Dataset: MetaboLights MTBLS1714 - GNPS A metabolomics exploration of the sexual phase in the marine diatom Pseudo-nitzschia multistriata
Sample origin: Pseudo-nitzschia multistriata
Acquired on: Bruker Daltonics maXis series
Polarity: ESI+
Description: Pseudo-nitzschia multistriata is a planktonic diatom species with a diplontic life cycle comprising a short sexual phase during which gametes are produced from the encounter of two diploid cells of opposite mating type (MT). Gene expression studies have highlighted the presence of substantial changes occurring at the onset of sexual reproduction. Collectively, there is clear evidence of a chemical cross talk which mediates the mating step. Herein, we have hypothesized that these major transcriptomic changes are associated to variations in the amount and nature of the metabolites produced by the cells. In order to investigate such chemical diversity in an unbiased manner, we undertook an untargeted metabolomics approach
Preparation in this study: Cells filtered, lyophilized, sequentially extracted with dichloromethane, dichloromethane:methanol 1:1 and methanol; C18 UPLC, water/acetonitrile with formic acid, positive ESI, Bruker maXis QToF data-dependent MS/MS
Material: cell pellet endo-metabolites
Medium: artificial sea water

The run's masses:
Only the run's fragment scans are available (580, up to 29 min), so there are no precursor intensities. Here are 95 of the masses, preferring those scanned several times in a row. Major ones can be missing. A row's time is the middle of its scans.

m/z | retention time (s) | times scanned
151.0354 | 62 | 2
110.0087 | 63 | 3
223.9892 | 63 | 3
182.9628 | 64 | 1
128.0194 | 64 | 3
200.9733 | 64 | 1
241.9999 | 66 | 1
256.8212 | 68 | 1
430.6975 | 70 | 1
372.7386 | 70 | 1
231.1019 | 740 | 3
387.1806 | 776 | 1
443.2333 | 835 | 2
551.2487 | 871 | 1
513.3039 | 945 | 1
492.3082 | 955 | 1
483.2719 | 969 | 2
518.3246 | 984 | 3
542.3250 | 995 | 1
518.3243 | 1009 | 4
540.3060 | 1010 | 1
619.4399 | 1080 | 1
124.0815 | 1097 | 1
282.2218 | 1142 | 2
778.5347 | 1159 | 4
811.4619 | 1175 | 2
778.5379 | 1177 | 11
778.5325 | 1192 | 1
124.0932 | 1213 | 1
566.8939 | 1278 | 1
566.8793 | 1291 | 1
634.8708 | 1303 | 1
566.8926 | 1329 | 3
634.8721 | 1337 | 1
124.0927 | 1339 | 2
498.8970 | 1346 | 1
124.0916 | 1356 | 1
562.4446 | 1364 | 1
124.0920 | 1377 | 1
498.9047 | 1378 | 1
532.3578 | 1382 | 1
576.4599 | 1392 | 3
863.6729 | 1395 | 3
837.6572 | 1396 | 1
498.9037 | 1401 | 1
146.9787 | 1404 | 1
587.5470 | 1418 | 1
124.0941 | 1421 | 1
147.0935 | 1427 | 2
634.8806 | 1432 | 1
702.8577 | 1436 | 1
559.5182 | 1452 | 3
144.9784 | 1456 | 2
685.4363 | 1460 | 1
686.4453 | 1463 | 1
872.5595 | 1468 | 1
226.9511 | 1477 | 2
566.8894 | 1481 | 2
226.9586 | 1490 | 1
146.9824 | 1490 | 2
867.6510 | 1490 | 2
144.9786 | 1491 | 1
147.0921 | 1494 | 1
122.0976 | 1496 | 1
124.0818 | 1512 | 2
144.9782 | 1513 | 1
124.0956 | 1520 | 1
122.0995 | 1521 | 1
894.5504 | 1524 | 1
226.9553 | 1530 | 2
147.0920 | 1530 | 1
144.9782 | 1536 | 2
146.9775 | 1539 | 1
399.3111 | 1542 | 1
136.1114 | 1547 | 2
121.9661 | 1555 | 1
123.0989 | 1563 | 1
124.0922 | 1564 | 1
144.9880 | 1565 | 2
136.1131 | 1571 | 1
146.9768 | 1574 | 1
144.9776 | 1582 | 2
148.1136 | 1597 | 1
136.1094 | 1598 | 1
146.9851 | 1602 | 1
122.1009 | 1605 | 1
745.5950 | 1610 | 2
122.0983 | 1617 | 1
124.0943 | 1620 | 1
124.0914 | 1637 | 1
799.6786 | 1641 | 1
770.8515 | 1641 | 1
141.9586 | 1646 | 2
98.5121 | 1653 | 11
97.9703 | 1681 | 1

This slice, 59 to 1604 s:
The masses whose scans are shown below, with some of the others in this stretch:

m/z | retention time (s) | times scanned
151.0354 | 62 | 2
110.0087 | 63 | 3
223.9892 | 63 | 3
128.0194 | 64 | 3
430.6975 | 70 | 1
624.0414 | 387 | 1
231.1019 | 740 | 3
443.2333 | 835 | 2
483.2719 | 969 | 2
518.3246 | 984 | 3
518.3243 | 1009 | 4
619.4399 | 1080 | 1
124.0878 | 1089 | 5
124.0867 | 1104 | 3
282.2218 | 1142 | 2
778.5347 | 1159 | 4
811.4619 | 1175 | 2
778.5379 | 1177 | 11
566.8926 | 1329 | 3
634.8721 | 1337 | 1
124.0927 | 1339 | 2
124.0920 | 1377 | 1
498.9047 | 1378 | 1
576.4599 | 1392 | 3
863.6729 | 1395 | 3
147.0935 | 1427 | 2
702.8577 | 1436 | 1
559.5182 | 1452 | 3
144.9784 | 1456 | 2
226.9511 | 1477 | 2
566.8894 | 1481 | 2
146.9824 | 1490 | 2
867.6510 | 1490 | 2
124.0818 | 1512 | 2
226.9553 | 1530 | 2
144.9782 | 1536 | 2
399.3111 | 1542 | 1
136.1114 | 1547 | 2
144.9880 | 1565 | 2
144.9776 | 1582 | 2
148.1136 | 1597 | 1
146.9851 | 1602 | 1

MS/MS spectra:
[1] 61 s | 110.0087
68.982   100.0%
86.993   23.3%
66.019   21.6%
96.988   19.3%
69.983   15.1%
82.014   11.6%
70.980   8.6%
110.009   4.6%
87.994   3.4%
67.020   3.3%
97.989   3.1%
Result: Reads as magnesium adduct ion (MgC3H4NO2+).

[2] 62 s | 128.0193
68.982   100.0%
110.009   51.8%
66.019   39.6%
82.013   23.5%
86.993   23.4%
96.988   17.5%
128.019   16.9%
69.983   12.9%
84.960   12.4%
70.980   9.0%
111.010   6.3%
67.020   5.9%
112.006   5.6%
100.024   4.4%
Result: Reads as magnesium adduct ion (MgC3H6NO3+).

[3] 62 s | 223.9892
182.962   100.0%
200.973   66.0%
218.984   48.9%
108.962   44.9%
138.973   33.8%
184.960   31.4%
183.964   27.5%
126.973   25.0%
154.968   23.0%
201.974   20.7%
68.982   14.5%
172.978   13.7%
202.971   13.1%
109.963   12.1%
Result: Likely inorganic or metal-containing ion.

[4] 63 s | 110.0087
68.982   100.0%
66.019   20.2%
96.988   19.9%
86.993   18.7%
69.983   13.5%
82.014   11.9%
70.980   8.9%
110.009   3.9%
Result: Reads as magnesium adduct ion (MgC3H4NO2+).

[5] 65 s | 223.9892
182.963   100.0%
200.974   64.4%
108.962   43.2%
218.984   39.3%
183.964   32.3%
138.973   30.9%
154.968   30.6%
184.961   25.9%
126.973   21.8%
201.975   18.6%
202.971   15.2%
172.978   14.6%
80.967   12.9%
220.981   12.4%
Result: Likely inorganic or metal-containing ion.

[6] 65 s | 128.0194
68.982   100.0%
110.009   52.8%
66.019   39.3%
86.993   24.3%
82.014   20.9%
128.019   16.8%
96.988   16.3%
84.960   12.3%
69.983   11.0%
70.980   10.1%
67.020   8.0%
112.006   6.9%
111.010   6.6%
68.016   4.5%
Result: Reads as magnesium adduct ion (MgC3H6NO3+).

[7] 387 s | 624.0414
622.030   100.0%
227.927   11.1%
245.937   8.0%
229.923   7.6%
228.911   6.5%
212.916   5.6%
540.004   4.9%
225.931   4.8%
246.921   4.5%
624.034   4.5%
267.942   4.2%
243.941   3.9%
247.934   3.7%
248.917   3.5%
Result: Likely inorganic or metal-containing ion.

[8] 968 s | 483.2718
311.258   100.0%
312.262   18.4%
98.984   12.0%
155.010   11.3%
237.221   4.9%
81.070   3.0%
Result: A weak lead: LPG 16:1, C22H43O9P, [M+H]+.
Peak assignments:
- m/z 98.984 H4O4P+
- m/z 155.010 C3H8O5P+
- m/z 237.221 C16H29O+
- m/z 311.258 C19H35O3+ (C3H9O6P lost)

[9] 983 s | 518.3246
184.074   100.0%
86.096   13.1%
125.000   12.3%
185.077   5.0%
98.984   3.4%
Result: Ion C26H49NO7P+, likely [M+H]+ of C26H48NO7P; structure open. Likely class: Glycerophospholipids.
Peak assignments:
- m/z 86.096 C5H12N+
- m/z 125.000 C2H6O4P+
- m/z 184.074 C5H15NO4P+

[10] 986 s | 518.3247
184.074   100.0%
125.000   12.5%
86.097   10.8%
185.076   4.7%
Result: Ion C26H49NO7P+, likely [M+H]+ of C26H48NO7P; structure open. Likely class: Glycerophospholipids.
Peak assignments:
- m/z 86.097 C5H12N+
- m/z 125.000 C2H6O4P+
- m/z 184.074 C5H15NO4P+

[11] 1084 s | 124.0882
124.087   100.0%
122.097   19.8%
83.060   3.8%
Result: Ion formula probably C6H10N3+.

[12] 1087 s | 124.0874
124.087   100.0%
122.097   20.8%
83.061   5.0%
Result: Ion formula probably C6H10N3+.

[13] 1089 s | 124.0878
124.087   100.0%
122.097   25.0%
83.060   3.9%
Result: Ion formula probably C6H10N3+.

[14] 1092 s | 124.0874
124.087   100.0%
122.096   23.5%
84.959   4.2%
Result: Ion formula probably C6H10N3+. This scan alone may not settle the call.

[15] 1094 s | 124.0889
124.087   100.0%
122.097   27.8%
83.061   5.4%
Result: Ion formula probably C6H10N3+.

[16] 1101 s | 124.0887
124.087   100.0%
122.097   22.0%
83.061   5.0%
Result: Ion formula probably C6H10N3+.

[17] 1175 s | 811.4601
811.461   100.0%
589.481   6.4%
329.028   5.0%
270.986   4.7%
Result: Ion formula probably C44H68NaO12+.
Peak assignments:
- m/z 329.028 C14H10NaO8+
- m/z 811.461 C44H68NaO12+ (precursor)

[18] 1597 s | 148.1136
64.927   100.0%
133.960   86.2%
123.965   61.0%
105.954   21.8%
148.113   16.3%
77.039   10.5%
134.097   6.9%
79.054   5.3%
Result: Small ions: 134.097 C9H12N+, 79.054 C6H7+, 77.039 C6H5+.

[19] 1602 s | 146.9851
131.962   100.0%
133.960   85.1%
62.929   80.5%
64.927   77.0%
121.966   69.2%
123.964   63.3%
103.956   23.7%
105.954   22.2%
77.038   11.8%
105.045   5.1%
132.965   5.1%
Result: Likely inorganic or metal-containing ion.

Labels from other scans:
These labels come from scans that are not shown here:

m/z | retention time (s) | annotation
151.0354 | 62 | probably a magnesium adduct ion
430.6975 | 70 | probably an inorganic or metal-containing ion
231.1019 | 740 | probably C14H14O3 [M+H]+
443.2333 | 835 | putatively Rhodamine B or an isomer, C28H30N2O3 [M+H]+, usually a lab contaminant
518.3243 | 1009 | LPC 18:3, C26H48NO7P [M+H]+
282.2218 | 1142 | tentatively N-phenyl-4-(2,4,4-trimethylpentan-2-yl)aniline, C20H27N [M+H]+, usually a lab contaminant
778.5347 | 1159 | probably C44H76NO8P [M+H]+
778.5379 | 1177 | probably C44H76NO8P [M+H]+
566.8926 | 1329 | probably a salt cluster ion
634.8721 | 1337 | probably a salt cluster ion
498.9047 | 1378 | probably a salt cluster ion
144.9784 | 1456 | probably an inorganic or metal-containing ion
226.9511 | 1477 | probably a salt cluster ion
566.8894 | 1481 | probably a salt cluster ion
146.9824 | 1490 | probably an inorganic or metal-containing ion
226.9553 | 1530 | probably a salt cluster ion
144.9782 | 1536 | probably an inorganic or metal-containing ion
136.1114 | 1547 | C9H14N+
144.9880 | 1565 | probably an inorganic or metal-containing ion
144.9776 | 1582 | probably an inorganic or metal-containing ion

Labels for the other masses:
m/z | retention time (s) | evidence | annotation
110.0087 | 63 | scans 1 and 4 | probably a magnesium adduct ion
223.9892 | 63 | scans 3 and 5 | probably an inorganic or metal-containing ion
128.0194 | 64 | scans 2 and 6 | probably a magnesium adduct ion
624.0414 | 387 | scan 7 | probably an inorganic or metal-containing ion
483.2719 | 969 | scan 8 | tentatively LPG 16:1, C22H43O9P [M+H]+
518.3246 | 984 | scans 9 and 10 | probably C26H48NO7P [M+H]+
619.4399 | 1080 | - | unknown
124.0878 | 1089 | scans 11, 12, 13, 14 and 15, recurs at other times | tentatively C6H10N3+ (perhaps background, or a peak's tail)
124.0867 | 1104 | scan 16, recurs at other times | tentatively C6H10N3+ (perhaps background, or a peak's tail)
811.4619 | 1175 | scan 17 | tentatively C44H68NaO12+
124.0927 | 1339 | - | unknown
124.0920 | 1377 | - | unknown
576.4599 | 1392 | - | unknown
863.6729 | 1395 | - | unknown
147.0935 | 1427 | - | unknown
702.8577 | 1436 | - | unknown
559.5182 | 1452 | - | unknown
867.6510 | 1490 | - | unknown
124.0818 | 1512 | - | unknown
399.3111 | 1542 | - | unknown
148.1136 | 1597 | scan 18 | unknown
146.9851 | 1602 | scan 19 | probably an inorganic or metal-containing ion